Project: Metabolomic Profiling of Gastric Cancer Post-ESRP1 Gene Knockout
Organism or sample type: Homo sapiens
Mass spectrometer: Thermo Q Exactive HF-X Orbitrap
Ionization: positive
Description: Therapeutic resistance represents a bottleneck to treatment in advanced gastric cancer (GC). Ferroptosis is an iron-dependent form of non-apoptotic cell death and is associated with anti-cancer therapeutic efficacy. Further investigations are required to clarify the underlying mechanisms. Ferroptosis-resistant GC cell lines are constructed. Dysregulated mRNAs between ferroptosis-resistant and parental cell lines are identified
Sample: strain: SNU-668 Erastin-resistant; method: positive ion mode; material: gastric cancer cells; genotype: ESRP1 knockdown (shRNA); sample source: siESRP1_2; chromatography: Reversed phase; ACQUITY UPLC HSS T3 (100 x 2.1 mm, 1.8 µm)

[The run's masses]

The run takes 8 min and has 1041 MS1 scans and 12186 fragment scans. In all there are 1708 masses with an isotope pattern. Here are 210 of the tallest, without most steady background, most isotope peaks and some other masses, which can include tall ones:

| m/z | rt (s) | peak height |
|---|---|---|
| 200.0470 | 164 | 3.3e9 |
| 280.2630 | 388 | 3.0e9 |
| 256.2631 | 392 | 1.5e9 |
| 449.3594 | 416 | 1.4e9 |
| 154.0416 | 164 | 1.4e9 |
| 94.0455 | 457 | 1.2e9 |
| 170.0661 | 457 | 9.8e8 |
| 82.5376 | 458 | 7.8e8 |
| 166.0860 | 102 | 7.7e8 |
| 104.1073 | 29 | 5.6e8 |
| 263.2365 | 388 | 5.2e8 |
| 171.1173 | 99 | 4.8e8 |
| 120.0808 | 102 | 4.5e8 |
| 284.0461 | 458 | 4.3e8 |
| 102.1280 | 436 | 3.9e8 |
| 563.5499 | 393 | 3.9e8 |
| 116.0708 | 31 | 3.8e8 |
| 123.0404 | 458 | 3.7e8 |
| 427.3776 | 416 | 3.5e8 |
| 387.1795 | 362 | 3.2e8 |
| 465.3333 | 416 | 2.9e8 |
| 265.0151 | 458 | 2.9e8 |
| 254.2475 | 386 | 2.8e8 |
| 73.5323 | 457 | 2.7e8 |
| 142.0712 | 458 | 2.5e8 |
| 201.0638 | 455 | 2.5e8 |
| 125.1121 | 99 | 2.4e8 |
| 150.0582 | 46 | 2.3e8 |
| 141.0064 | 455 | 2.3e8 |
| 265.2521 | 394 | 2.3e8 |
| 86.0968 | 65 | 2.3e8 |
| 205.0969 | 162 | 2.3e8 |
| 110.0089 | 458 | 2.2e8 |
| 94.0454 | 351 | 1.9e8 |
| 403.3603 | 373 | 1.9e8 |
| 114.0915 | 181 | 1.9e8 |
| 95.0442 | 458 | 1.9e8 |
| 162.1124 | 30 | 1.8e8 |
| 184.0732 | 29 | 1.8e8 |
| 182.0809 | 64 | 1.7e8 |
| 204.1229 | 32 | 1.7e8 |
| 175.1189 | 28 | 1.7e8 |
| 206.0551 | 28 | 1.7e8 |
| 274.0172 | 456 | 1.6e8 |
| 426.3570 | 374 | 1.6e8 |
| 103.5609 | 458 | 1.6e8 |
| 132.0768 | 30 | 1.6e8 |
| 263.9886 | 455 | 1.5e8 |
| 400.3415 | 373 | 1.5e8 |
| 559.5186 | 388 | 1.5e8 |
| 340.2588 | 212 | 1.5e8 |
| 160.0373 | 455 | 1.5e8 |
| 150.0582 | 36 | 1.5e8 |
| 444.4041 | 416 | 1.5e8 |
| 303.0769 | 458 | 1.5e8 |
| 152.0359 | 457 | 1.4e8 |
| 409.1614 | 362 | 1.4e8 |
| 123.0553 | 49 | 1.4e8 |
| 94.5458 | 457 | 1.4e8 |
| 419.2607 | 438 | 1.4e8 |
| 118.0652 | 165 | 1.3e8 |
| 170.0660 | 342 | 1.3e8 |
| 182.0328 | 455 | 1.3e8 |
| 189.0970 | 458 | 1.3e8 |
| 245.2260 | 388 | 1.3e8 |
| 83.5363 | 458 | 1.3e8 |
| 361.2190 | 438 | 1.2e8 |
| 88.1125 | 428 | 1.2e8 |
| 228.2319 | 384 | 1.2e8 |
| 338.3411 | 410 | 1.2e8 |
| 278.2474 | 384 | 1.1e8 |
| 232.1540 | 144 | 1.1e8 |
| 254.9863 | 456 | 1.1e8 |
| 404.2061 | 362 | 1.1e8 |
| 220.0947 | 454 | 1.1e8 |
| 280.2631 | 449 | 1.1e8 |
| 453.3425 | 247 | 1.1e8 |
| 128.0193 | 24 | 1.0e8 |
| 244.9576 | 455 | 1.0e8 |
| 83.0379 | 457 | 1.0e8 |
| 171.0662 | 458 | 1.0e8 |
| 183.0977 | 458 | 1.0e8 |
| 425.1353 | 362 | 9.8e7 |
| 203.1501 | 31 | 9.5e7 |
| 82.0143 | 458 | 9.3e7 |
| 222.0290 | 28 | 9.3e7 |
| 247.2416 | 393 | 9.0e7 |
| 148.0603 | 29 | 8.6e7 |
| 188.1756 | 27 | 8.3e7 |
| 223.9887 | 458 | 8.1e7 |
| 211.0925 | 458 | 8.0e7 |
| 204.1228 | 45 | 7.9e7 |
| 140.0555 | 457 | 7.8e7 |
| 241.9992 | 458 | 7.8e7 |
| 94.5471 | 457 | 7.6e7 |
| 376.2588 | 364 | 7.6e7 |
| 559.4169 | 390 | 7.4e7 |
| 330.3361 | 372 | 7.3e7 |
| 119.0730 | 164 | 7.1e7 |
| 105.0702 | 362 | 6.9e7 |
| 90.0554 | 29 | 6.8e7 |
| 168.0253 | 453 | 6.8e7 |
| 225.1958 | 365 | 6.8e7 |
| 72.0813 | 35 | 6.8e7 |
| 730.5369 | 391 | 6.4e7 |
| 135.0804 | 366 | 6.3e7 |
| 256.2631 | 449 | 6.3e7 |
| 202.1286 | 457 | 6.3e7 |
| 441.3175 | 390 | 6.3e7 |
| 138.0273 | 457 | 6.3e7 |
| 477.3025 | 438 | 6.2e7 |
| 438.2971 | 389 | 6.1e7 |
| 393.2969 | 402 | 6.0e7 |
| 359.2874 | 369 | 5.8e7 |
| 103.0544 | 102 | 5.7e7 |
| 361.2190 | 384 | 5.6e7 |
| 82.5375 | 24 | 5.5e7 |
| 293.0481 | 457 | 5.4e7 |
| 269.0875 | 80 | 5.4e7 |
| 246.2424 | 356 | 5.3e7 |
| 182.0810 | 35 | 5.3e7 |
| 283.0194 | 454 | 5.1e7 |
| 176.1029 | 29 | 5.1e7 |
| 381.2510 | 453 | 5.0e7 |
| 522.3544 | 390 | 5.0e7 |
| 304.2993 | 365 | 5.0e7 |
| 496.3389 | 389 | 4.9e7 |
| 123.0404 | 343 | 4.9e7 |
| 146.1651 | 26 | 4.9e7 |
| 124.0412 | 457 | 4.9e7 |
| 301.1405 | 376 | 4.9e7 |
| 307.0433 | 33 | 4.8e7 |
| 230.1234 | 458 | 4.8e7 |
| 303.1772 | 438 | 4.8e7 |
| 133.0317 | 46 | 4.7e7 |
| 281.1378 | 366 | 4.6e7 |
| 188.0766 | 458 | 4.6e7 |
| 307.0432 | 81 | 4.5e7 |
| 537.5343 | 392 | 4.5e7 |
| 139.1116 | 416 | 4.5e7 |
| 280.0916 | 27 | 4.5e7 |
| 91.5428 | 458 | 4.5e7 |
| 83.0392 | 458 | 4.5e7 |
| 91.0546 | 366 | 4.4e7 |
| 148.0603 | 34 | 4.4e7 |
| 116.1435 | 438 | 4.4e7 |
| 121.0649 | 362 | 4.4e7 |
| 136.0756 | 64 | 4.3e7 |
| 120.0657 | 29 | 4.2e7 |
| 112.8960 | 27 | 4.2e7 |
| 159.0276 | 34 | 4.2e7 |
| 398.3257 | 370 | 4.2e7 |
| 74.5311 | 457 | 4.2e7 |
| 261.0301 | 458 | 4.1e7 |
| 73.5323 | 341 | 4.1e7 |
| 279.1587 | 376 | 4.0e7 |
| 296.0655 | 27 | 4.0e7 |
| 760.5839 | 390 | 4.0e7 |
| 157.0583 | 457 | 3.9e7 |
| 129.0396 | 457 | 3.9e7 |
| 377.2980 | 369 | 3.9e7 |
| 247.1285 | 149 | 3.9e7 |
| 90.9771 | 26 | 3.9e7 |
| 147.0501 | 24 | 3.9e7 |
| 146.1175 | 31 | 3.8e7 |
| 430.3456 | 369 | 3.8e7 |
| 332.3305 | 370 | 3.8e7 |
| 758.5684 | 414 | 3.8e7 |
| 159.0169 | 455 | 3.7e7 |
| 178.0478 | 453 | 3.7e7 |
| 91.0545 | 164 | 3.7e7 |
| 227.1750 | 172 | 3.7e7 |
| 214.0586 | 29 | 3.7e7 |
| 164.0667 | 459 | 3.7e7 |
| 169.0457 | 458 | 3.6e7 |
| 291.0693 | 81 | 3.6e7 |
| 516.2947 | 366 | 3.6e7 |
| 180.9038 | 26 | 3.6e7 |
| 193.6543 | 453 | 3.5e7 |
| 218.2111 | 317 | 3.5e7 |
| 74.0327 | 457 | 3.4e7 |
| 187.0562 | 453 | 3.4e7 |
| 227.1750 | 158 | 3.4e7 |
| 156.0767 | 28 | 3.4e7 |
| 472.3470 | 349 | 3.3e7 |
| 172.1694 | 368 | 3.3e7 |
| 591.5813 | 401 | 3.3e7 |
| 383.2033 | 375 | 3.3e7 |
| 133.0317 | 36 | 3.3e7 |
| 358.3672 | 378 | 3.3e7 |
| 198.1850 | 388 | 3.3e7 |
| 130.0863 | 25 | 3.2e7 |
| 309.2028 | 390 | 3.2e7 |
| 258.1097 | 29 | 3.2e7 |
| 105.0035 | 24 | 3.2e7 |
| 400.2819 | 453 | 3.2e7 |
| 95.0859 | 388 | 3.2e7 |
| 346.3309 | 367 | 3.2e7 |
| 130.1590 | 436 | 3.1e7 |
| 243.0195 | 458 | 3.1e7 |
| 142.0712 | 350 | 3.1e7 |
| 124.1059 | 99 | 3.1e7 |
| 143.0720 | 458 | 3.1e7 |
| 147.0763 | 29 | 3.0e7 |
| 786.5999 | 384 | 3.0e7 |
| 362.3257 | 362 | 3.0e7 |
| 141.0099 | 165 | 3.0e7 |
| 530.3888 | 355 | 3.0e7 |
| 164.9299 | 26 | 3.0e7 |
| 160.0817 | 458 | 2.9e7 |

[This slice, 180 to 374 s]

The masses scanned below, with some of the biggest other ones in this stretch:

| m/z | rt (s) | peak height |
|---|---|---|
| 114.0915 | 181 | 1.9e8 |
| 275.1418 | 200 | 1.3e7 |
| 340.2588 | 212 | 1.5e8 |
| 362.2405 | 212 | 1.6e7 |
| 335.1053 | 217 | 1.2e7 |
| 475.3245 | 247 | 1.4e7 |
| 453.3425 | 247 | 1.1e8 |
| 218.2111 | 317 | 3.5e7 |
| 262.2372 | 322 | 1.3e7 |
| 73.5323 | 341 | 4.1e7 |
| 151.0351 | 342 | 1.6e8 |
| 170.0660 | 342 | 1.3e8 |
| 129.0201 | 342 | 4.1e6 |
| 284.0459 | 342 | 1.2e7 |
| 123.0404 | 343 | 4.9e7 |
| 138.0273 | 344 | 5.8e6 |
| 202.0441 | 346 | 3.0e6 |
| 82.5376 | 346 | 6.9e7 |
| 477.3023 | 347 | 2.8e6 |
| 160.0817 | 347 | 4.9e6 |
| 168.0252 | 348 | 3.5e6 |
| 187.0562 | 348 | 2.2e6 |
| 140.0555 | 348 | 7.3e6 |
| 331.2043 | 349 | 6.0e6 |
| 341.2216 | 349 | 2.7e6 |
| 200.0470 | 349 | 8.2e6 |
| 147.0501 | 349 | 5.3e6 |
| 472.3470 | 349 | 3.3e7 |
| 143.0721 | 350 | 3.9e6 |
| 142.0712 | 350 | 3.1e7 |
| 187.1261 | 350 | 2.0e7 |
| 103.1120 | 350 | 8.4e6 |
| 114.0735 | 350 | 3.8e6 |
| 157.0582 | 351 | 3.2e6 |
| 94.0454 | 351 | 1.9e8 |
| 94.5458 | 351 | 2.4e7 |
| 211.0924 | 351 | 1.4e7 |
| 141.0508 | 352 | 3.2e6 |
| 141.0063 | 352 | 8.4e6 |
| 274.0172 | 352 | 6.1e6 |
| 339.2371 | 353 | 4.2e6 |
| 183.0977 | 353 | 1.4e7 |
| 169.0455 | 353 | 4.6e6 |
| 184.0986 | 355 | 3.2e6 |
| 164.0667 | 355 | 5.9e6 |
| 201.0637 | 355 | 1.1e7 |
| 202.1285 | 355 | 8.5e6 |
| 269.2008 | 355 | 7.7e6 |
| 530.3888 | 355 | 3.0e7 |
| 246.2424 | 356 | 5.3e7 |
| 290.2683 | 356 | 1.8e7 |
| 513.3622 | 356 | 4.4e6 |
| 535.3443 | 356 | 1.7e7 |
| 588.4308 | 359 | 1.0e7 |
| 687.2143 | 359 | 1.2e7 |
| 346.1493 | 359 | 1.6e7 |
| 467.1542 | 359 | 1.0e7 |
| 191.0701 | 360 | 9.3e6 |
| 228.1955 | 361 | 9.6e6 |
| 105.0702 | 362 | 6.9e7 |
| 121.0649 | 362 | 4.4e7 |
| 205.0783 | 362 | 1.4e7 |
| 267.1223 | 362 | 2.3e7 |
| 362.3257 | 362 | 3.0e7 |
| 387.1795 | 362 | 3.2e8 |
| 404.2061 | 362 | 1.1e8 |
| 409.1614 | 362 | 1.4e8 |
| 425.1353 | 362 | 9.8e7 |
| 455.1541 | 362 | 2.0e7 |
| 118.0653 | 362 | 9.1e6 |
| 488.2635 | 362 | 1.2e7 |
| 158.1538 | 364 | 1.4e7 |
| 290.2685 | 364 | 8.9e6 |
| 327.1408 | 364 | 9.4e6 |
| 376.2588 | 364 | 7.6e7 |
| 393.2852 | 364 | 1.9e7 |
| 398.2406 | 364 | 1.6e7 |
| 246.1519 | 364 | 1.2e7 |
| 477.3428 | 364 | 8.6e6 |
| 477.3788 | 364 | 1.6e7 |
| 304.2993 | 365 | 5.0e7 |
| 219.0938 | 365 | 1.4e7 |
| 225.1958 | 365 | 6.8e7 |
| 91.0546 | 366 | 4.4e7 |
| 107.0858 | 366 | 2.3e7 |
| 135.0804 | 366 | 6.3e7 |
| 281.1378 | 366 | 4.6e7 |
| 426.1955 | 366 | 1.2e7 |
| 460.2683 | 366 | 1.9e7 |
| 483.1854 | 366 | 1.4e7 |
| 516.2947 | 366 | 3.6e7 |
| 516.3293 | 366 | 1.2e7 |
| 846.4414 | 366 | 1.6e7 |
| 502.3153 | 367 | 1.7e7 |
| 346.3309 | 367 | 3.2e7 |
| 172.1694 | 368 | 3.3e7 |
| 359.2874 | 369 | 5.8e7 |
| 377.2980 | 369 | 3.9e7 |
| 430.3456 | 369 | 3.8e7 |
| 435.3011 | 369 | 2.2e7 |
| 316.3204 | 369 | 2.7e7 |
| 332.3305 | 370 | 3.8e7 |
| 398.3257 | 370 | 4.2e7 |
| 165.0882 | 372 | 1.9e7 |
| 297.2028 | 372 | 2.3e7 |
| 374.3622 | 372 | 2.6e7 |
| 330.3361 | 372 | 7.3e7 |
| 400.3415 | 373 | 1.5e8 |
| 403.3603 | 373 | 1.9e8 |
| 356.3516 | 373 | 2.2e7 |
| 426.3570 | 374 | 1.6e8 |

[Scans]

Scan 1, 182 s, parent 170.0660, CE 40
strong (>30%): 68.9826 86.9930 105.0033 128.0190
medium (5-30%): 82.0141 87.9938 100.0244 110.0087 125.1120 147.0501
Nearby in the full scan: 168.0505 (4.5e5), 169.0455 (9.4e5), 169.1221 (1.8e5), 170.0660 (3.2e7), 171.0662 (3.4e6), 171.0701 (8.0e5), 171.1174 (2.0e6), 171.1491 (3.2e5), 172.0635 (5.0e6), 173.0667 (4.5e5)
Reads as magnesium adduct ion (MgC6H12NO3+).

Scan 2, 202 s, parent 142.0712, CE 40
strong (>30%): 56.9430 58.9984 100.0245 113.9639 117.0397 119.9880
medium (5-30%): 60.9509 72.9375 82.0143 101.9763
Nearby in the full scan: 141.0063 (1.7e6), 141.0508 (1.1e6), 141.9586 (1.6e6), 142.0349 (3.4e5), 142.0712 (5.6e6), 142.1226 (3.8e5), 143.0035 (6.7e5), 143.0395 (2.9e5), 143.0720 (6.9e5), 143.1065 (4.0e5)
Losses from the precursor: C3H6 to 100.0245.

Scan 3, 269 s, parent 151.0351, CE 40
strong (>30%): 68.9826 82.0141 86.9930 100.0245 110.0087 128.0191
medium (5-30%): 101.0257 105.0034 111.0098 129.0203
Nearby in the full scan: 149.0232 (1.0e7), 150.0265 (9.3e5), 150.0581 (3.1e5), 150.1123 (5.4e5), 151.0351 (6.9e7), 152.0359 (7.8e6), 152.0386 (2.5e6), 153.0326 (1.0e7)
Reads as magnesium adduct ion (MgC5H7N2O2+).

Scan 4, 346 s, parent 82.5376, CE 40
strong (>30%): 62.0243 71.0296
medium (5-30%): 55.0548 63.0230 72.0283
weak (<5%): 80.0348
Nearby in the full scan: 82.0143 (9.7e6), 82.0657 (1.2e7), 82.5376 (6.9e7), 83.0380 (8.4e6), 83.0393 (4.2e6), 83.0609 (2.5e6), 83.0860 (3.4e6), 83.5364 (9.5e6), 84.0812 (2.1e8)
Not annotated.

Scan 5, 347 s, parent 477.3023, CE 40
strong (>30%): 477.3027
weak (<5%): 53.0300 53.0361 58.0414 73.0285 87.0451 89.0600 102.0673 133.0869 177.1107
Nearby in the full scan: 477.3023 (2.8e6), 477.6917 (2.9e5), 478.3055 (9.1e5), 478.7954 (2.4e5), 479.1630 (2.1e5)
Likely formula C22H46O9 ([M+Na]+, ion C22H46NaO9+). Class: Organooxygen compounds. This ion alone may not settle the call.
Peak assignments: m/z 73.0285 C3H5O2+; m/z 87.0451 C4H7O2+; m/z 89.0600 C4H9O2+; m/z 133.0869 C6H13O3+; m/z 477.3027 precursor

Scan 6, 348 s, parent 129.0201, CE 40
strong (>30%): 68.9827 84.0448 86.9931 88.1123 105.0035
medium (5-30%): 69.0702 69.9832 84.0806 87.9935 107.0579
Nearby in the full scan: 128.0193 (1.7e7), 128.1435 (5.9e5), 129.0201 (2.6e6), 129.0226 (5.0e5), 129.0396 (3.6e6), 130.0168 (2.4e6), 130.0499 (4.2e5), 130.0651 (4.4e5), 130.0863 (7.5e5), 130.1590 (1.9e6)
No annotation. The spectrum may be mixed.

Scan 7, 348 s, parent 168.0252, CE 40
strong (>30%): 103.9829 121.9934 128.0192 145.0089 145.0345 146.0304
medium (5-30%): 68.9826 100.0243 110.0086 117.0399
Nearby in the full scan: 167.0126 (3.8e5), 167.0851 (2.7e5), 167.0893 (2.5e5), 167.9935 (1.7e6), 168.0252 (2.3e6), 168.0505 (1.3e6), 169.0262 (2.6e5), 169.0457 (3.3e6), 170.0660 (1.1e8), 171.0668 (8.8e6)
Reads as magnesium adduct ion (MgC4H6N3O3+). The spectrum may be mixed.

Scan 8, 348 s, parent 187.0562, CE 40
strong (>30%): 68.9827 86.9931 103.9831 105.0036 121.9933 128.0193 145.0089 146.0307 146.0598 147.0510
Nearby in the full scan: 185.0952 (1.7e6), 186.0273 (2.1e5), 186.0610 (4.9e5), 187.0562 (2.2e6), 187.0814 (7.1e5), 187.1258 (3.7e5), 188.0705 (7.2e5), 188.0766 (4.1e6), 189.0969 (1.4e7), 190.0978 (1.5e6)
Losses from the precursor: C3H6 to 145.0089.

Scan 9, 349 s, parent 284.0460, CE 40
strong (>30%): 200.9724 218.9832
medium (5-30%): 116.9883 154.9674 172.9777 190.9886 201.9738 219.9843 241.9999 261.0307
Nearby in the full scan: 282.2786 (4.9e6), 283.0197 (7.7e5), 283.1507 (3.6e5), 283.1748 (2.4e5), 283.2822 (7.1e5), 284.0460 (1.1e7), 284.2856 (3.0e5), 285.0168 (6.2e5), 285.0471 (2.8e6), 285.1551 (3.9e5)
Reads as inorganic or metal-containing ion.

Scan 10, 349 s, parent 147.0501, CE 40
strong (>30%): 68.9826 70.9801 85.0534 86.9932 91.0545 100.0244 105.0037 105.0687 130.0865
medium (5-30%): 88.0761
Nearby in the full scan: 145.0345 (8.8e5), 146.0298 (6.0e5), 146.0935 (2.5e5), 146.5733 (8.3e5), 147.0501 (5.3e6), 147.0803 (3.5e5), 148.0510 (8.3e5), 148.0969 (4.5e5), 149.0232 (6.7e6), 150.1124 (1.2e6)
Reads as magnesium adduct ion (MgC4H11O4+).

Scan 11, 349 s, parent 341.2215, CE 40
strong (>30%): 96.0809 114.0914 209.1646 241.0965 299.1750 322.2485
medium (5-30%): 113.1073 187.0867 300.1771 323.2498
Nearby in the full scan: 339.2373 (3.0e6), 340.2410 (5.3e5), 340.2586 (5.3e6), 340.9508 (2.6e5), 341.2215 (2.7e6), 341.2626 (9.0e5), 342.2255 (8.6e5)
Losses from the precursor: C3H6 to 299.1750. Fragments with one fitting formula: 114.0914 C6H12NO+, 113.1073 C6H13N2+, 96.0809 C6H10N+.

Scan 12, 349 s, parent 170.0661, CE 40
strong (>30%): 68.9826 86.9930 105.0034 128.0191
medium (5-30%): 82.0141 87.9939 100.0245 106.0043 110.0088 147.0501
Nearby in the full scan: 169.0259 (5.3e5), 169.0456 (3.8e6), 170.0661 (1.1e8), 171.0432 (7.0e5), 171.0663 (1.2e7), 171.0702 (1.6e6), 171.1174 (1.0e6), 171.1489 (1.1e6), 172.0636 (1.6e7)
Reads as magnesium adduct ion (MgC6H12NO3+).

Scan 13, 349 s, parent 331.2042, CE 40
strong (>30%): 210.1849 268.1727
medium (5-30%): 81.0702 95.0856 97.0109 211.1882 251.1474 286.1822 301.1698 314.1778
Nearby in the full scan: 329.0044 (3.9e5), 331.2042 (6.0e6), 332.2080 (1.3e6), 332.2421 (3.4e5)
Losses from the precursor: NH3 to 314.1778. Formula candidates: C16H31N2O3S+ 0.85. If right, neutral C16H30N2O3S, [M+H]+. Under C16H31N2O3S+: assigned product ions: 314.1778 C16H28NO3S+, 268.1727 C15H26NOS+, 251.1474 C15H23OS+, 210.1849 C13H24NO+, 97.0109 C5H5S+, 95.0856 C7H11+, 81.0702 C6H9+.

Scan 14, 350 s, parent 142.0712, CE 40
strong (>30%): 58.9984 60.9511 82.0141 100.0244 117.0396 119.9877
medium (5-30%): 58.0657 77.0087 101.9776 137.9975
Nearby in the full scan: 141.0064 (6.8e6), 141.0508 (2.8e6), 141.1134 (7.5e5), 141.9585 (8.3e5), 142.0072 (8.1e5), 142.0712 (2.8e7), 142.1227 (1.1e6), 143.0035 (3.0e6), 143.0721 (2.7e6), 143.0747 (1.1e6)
Losses from the precursor: C3H6 to 100.0244.

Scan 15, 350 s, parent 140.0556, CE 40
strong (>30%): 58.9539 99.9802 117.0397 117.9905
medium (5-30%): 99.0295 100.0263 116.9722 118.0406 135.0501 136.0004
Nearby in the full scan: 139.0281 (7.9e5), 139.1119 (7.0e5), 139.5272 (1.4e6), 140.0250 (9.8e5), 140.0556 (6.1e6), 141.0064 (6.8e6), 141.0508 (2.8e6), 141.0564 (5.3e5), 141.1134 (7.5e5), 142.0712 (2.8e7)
Reads as magnesium adduct ion (MgC5H10NO2+).

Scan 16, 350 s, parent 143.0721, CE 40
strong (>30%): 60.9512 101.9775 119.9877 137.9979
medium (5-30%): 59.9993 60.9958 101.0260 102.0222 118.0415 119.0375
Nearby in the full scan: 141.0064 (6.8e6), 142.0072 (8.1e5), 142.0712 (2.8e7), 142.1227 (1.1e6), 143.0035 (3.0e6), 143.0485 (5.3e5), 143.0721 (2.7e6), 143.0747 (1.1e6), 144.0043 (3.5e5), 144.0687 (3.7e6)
Unassigned. The spectrum may be mixed.

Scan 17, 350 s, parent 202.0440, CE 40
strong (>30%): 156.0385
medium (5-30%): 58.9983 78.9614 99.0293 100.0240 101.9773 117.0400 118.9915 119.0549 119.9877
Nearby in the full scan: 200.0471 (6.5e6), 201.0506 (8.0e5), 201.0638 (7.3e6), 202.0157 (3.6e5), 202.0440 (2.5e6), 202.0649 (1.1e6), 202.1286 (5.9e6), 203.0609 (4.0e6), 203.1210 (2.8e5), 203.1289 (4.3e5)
Ion formula C9H11ClNO2+; adduct and structure open. The selected precursor is its M+2 isotope peak. The spectrum may be mixed.

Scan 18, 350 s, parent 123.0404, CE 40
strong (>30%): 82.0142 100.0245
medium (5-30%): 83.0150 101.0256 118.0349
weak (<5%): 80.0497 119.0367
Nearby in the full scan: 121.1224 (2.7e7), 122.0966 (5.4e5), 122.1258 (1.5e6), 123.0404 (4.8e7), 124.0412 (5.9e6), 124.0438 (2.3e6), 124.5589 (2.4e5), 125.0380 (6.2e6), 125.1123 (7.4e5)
Reads as magnesium adduct ion (MgC4H7N2O+).

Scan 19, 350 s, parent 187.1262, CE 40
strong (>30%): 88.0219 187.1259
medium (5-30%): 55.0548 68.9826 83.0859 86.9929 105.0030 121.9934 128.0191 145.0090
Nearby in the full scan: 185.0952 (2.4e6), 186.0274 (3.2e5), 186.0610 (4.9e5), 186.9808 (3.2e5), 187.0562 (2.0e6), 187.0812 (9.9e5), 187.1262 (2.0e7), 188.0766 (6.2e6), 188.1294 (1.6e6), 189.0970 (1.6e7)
Tentatively 3-cyclohexyl-1,1-dimethylthiourea, CN(C)C(=S)NC1CCCCC1 (C9H18N2S, [M+H]+). The call may need more than this one scan.
Peak assignments: m/z 55.0548 C4H7+ (C5H12N2S lost); m/z 83.0859 C6H11+ (C3H8N2S lost); m/z 88.0219 C3H6NS+ (C6H13N lost); m/z 187.1259 precursor
Ranked candidates for C9H18N2S [M+H]+: 3-cyclohexyl-1,1-dimethylthiourea, CN(C)C(=S)NC1CCCCC1, p=51%; other, p=49%

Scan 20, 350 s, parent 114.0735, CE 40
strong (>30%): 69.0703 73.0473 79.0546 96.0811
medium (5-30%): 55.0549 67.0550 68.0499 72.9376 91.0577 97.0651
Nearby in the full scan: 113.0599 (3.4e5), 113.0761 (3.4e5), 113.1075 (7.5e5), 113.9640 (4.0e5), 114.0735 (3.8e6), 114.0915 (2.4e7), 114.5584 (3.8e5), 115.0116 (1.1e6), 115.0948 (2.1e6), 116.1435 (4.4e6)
No annotation. The spectrum may be mixed.

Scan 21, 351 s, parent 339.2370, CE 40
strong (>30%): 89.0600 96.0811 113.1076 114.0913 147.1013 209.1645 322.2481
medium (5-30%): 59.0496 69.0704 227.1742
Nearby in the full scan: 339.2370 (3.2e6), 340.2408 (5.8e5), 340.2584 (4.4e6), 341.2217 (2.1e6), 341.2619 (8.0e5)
Ion formula C16H35O7+; adduct and structure open. This scan alone may not settle the call. Much of the strong signal is not assigned to this ion.

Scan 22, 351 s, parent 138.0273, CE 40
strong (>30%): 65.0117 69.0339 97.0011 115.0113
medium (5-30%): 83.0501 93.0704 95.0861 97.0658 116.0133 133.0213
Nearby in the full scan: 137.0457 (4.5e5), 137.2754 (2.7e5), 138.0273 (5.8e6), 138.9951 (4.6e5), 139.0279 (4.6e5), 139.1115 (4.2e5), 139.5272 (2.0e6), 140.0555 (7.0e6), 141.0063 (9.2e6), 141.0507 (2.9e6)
Reads as magnesium adduct ion (MgC4H6N2O2+).

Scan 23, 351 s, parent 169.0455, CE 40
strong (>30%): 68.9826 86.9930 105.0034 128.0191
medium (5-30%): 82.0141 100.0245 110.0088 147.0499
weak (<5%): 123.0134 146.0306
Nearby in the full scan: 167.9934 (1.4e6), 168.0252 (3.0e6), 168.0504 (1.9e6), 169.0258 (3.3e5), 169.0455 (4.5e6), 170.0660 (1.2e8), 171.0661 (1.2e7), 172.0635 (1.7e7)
Reads as magnesium adduct ion (MgC5H9N2O3+).

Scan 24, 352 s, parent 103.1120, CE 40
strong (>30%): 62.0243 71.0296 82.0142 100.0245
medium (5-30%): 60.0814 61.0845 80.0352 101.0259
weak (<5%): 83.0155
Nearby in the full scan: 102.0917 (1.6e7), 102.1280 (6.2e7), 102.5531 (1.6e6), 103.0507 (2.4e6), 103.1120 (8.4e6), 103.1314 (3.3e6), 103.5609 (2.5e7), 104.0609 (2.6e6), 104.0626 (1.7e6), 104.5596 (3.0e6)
Best ion formula, uncertain: C6H15O+. This ion alone may not settle the call. Much of the strong signal is not assigned to this ion. The spectrum may be mixed.

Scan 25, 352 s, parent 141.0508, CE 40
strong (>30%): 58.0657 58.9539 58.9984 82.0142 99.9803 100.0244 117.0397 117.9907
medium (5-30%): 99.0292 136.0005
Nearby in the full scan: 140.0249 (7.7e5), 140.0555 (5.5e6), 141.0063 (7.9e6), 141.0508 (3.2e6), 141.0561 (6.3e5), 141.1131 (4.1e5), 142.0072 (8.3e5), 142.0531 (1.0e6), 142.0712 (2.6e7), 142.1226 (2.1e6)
Reads as magnesium adduct ion (MgC4H9N2O2+). The spectrum may be mixed.

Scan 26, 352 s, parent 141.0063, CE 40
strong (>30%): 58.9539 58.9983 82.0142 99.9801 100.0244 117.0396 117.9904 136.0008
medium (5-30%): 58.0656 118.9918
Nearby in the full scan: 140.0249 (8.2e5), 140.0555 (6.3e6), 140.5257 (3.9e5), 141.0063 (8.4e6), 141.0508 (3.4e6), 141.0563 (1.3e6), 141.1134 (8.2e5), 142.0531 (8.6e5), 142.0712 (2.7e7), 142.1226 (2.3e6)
Reads as magnesium adduct ion (MgC4H6N2Cl+).

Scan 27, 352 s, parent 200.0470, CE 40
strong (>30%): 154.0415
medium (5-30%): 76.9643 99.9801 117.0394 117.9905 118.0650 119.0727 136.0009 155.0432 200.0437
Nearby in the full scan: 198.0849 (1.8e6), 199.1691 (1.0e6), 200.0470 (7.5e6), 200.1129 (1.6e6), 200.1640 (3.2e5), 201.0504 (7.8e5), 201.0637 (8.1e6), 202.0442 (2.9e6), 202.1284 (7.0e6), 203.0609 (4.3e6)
Tentatively Fenclonine, NC(Cc1ccc(Cl)cc1)C(=O)O (C9H10ClNO2, [M+H]+).
Peak assignments: m/z 118.0650 C8H8N+ (CH3ClO2 lost); m/z 119.0727 C8H9N+•; m/z 154.0415 C8H9ClN+ (CH2O2 lost)
Ranked candidates for C9H10ClNO2 [M+H]+: Fenclonine, NC(Cc1ccc(Cl)cc1)C(=O)O, p=54%; 2-Chloro-phenylalanine, NC(Cc1ccccc1Cl)C(=O)O, p=7%; 3-chloro-phenylalanine, NC(Cc1cccc(Cl)c1)C(=O)O, p=5%; other, p=34%

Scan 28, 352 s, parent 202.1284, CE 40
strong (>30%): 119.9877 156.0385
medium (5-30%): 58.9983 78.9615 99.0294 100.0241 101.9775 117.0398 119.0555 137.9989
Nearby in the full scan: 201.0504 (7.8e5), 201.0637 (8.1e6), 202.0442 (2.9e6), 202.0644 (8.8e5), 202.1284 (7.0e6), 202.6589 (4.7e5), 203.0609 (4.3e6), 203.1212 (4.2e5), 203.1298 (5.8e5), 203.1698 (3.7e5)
No confident match or formula.

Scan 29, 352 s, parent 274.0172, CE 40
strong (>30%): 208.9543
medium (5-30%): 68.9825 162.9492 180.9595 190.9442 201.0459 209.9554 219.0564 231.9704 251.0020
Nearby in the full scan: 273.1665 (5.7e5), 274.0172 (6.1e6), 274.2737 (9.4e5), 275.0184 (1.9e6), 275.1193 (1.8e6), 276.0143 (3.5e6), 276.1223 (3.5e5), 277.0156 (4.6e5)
Reads as inorganic or metal-containing ion.

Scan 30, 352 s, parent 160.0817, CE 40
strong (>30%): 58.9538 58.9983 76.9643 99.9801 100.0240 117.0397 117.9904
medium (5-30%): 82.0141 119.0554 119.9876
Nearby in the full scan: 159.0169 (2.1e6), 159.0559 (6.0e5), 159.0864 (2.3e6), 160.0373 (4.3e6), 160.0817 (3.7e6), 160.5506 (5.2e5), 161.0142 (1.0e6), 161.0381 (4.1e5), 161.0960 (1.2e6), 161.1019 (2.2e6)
Reads as magnesium adduct ion (MgC5H14NO3+). The spectrum may be mixed.

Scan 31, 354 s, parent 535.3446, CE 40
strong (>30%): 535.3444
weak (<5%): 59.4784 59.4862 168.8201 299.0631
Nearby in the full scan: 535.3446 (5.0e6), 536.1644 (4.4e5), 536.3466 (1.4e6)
Reads as siloxane background ion. This scan alone may not settle the call.

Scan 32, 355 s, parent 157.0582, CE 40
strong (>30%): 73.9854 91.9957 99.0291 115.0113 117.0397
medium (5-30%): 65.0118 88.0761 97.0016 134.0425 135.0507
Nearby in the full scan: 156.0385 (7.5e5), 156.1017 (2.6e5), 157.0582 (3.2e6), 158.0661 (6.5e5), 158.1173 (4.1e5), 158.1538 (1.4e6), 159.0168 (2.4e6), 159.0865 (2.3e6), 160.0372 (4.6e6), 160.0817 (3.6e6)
Reads as magnesium adduct ion (MgC5H11NO3+).

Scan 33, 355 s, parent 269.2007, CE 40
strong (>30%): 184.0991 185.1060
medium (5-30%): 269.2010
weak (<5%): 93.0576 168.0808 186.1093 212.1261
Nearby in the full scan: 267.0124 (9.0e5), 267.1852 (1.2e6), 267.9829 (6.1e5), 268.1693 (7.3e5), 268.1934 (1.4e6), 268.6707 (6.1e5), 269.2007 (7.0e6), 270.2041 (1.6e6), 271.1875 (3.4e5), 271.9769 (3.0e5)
C18H24N2, seen as [M+H]+; assigned to 6PPD, CC(C)CC(C)Nc1ccc(Nc2ccccc2)cc1. Class: Organonitrogen compounds.
Peak assignments: m/z 184.0991 C12H12N2+•; m/z 269.2010 precursor
Ranked candidates for C18H24N2 [M+H]+: 6PPD, CC(C)CC(C)Nc1ccc(Nc2ccccc2)cc1, p=97%; other, p=3%

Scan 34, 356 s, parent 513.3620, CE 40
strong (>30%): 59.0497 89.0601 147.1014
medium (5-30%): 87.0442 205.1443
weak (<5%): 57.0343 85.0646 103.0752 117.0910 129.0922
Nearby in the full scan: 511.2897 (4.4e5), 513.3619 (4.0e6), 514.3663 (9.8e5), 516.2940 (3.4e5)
Ion formula C25H53O10+; adduct and structure open.
Peak assignments: m/z 57.0343 C3H5O+; m/z 59.0497 C3H7O+; m/z 87.0442 C4H7O2+; m/z 89.0601 C4H9O2+; m/z 117.0910 C6H13O2+; m/z 147.1014 C7H15O3+; m/z 205.1443 C10H21O4+

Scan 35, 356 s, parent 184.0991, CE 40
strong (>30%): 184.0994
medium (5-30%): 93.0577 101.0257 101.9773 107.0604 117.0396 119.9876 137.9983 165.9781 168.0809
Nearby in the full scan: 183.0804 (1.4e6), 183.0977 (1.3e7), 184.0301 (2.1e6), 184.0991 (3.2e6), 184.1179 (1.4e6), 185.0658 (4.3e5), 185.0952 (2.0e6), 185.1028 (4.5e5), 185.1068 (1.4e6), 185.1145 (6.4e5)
Appears at about the same time as scan 33, whose fragments include this mass, so it may be a piece broken off in the ion source. Without that clue: Fragments with one fitting formula: 107.0604 C6H7N2+. The spectrum may be mixed.

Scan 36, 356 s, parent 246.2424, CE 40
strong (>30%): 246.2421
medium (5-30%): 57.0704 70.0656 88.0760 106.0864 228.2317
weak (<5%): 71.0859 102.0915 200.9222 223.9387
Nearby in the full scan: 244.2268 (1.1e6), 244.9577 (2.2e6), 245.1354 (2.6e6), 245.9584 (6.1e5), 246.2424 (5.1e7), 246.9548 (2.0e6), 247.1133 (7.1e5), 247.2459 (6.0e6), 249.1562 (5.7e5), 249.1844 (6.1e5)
Ion formula C14H32NO2+; adduct and structure open.
Peak assignments: m/z 57.0704 C4H9+ (C10H23NO2 lost); m/z 71.0859 C5H11+ (C9H21NO2 lost); m/z 228.2317 C14H30NO+ (H2O lost); m/z 246.2421 precursor

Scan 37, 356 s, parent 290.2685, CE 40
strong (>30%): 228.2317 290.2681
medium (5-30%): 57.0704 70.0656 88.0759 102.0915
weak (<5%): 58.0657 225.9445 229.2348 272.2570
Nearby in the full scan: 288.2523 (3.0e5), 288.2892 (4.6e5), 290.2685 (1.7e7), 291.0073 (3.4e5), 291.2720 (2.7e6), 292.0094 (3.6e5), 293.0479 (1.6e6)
Ion formula C16H36NO3+; adduct and structure open.
Peak assignments: m/z 57.0704 C4H9+; m/z 70.0656 C4H8N+; m/z 88.0759 C4H10NO+; m/z 102.0915 C5H12NO+ (C11H24O2 lost); m/z 228.2317 C14H30NO+ (C2H6O2 lost); m/z 290.2681 precursor

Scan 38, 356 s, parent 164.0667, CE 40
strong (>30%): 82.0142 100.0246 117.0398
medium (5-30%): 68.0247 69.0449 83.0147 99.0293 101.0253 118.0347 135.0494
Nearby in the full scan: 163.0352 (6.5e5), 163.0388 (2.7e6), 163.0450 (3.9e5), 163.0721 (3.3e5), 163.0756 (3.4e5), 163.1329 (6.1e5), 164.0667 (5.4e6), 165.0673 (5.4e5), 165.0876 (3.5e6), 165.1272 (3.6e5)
Reads as magnesium adduct ion (MgC6H10N3O+).

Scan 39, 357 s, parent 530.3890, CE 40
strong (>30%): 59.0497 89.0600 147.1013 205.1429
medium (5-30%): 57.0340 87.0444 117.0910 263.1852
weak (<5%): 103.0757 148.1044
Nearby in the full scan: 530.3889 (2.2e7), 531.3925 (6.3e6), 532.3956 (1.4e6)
Appears at about the same time as scan 34, and together they fit one molecule, C25H52O10, as [M+H]+ there and [M+NH4]+ here. So this ion is probably C25H56NO10+.
Peak assignments: m/z 57.0340 C3H5O+; m/z 59.0497 C3H7O+; m/z 87.0444 C4H7O2+; m/z 89.0600 C4H9O2+; m/z 103.0757 C5H11O2+; m/z 117.0910 C6H13O2+; m/z 147.1013 C7H15O3+; m/z 205.1429 C10H21O4+; m/z 263.1852 C13H27O5+
Ranked candidates for C25H52O10 [M+NH4]+: CC(CO)OCC(C)OCC(C)OCC(C)OCC(C)OCC(C)OCC(C)OCCOCCO (in silico), p=8%; COCC(O)COC(C)COC(C)COC(C)COC(C)COC(C)COC(C)COC(C)CO, p=3%; other, p=89%

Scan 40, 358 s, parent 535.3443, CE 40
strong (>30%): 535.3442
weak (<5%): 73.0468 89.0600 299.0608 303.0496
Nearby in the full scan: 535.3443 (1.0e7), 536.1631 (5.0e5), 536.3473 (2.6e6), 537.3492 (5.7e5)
Comes out with scan 39, and together they fit one molecule, C25H52O10, as [M+NH4]+ there and [M+Na]+ here. That would make the ion C25H52NaO10+.

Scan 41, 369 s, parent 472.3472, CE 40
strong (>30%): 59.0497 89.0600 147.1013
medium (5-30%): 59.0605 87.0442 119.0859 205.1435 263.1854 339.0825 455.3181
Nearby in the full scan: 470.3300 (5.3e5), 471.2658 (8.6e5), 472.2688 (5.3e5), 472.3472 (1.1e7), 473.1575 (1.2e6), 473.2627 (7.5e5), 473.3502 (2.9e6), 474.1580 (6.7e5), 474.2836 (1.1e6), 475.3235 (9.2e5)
Likely formula C22H46O9 ([M+NH4]+, ion C22H50NO9+). Class: Organooxygen compounds.
Peak assignments: m/z 59.0497 C3H7O+; m/z 87.0442 C4H7O2+; m/z 89.0600 C4H9O2+; m/z 119.0859 C9H11+; m/z 147.1013 C7H15O3+; m/z 205.1435 C10H21O4+

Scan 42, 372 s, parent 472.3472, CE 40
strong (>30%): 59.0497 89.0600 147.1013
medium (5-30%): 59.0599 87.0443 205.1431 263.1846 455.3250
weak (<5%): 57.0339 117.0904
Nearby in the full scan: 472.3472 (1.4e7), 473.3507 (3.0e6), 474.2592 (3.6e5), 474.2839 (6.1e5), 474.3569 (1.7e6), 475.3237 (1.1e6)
Likely formula C22H46O9 ([M+NH4]+, ion C22H50NO9+). Class: Organooxygen compounds.
Peak assignments: m/z 59.0497 C3H7O+; m/z 87.0443 C4H7O2+; m/z 89.0600 C4H9O2+; m/z 147.1013 C7H15O3+; m/z 205.1431 C10H21O4+

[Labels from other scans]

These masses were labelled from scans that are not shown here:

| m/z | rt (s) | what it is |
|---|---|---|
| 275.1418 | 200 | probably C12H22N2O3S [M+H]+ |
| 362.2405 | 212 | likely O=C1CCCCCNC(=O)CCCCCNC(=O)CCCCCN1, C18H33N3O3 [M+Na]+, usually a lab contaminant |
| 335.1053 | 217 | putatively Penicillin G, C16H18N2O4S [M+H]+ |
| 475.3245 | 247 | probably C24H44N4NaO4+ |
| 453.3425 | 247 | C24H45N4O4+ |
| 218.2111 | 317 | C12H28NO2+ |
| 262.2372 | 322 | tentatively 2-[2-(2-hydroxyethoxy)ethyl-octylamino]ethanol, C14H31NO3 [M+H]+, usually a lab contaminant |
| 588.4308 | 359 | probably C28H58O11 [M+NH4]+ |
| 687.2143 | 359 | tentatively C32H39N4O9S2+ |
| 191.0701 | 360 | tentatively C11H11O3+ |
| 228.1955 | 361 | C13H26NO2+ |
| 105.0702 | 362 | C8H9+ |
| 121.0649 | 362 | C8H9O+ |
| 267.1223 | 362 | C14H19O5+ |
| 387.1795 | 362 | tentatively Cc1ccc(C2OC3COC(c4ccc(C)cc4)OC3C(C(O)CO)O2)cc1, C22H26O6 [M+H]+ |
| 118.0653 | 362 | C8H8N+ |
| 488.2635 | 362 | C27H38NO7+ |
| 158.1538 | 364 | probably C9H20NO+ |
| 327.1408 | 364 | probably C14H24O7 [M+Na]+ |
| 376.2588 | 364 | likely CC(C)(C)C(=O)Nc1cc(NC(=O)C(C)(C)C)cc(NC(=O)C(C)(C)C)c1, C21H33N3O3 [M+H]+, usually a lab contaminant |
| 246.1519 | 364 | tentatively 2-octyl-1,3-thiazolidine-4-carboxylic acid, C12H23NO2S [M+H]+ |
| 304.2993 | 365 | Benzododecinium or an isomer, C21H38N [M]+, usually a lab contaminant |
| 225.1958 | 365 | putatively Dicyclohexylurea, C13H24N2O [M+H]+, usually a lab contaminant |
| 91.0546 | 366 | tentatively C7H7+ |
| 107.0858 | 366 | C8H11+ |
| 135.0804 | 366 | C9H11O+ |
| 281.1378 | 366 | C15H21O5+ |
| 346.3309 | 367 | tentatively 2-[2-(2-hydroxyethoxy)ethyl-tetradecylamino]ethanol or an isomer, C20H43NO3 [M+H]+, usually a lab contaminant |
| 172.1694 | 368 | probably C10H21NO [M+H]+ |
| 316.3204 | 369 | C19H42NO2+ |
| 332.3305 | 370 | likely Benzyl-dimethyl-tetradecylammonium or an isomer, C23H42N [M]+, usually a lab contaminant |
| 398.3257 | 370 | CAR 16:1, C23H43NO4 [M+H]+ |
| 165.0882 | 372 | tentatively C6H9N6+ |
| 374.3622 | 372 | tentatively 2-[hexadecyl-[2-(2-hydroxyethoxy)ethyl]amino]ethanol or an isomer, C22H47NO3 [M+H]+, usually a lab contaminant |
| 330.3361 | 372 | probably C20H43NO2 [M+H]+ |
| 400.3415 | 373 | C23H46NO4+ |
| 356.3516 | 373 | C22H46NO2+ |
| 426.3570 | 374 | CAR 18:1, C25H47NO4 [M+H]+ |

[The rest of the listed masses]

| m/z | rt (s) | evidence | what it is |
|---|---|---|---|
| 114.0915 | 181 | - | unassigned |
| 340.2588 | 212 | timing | probably [M+H]+ of the molecule that gives 362.2405 (likely O=C1CCCCCNC(=O)CCCCCNC(=O)CCCCCN1), usually a lab contaminant |
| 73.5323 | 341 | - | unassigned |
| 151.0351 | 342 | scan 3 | probably a magnesium adduct ion |
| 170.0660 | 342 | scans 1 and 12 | probably a magnesium adduct ion |
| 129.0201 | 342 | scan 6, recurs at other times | unassigned (perhaps background, or a peak's tail) |
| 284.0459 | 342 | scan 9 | probably an inorganic or metal-containing ion |
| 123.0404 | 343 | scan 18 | probably a magnesium adduct ion |
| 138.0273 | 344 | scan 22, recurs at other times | probably a magnesium adduct ion (perhaps background, or a peak's tail) |
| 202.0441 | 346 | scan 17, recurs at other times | perhaps an isotope peak of C9H11ClNO2+ (perhaps background, or a peak's tail) |
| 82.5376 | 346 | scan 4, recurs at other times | unassigned (perhaps background, or a peak's tail) |
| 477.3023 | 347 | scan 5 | probably C22H46O9 [M+Na]+ |
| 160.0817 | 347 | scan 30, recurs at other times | probably a magnesium adduct ion (perhaps background, or a peak's tail) |
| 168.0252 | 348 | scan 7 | probably a magnesium adduct ion |
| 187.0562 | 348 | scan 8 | unassigned |
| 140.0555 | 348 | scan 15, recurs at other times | probably a magnesium adduct ion (perhaps background, or a peak's tail) |
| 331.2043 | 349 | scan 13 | unassigned |
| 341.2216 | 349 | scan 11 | unassigned |
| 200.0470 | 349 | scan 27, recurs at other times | tentatively Fenclonine, C9H10ClNO2 [M+H]+, often an added standard (perhaps background, or a peak's tail) |
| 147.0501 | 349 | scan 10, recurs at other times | probably a magnesium adduct ion (perhaps background, or a peak's tail) |
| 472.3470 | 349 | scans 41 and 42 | probably C22H46O9 [M+NH4]+ |
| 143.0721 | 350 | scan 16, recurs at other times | unassigned (perhaps background, or a peak's tail) |
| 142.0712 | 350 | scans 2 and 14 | unassigned |
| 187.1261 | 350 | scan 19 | tentatively 3-cyclohexyl-1,1-dimethylthiourea, C9H18N2S [M+H]+ |
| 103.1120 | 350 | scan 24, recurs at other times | tentatively C6H15O+ (the spectrum may be mixed) (perhaps background, or a peak's tail) |
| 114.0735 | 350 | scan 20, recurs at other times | unassigned (perhaps background, or a peak's tail) |
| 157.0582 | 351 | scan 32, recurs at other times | probably a magnesium adduct ion (perhaps background, or a peak's tail) |
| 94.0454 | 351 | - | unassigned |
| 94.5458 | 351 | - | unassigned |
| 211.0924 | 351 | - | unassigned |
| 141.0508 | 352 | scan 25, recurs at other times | probably a magnesium adduct ion (perhaps background, or a peak's tail) |
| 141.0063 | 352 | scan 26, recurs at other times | probably a magnesium adduct ion (perhaps background, or a peak's tail) |
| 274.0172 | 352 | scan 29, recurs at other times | probably an inorganic or metal-containing ion (perhaps background, or a peak's tail) |
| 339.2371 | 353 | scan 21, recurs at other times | probably C16H35O7+ (the spectrum may be mixed) (perhaps background, or a peak's tail) |
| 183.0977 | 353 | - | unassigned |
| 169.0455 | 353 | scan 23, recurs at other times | probably a magnesium adduct ion (perhaps background, or a peak's tail) |
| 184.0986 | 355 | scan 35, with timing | probably an in-source fragment of the molecule that gives 269.2008 (6PPD), usually a lab contaminant |
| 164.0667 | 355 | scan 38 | probably a magnesium adduct ion |
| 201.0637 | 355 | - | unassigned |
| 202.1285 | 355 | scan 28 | unassigned |
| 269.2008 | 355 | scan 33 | 6PPD, C18H24N2 [M+H]+, usually a lab contaminant |
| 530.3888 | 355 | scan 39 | probably C25H52O10 [M+NH4]+ |
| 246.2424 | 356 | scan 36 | C14H32NO2+ |
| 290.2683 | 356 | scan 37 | C16H36NO3+ |
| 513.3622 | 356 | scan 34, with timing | probably [M+H]+ of the molecule that gives 530.3888 (C25H52O10) |
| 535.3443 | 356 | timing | probably [M+Na]+ of the molecule that gives 530.3888 (C25H52O10) |
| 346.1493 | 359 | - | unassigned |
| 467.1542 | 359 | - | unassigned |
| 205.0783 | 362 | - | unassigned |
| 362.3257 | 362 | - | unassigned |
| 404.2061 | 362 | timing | probably [M+NH4]+ of the molecule that gives 387.1795 (C22H26O6) |
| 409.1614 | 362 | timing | probably [M+Na]+ of the molecule that gives 387.1795 (C22H26O6) |
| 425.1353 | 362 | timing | probably [M+K]+ of the molecule that gives 387.1795 (C22H26O6) |
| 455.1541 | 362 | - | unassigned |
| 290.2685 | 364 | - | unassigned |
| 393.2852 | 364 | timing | probably [M+NH4]+ of the molecule that gives 376.2588 (C21H33N3O3), usually a lab contaminant |
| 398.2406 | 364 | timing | probably [M+Na]+ of the molecule that gives 376.2588 (C21H33N3O3), usually a lab contaminant |
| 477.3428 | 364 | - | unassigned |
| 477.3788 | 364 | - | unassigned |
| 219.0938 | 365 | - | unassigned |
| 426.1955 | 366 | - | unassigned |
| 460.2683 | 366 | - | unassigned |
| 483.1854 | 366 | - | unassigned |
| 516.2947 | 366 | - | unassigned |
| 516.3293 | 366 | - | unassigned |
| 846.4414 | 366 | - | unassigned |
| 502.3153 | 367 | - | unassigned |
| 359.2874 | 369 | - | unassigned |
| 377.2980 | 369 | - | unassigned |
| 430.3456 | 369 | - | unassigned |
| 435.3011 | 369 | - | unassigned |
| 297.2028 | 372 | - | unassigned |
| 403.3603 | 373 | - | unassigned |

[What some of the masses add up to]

- At 212 s, 2 masses probably come from one molecule, likely O=C1CCCCCNC(=O)CCCCCNC(=O)CCCCCN1 (C18H33N3O3), usually a lab contaminant: 362.2405 [M+Na]+ and 340.2588 [M+H]+.
- At 355 s, 2 masses probably come from one molecule, 6PPD (C18H24N2), usually a lab contaminant: 269.2008 [M+H]+ and 184.0986 fragment.
- At 355 s, 3 masses probably come from one molecule, C25H52O10: 530.3888 [M+NH4]+, 513.3622 [M+H]+ and 535.3443 [M+Na]+.
- At 362 s, 4 masses probably come from one molecule, tentatively Cc1ccc(C2OC3COC(c4ccc(C)cc4)OC3C(C(O)CO)O2)cc1 (C22H26O6): 387.1795 [M+H]+, 409.1614 [M+Na]+, 404.2061 [M+NH4]+ and 425.1353 [M+K]+.
- At 364 s, 3 masses probably come from one molecule, likely CC(C)(C)C(=O)Nc1cc(NC(=O)C(C)(C)C)cc(NC(=O)C(C)(C)C)c1 (C21H33N3O3), usually a lab contaminant: 376.2588 [M+H]+, 398.2406 [M+Na]+ and 393.2852 [M+NH4]+.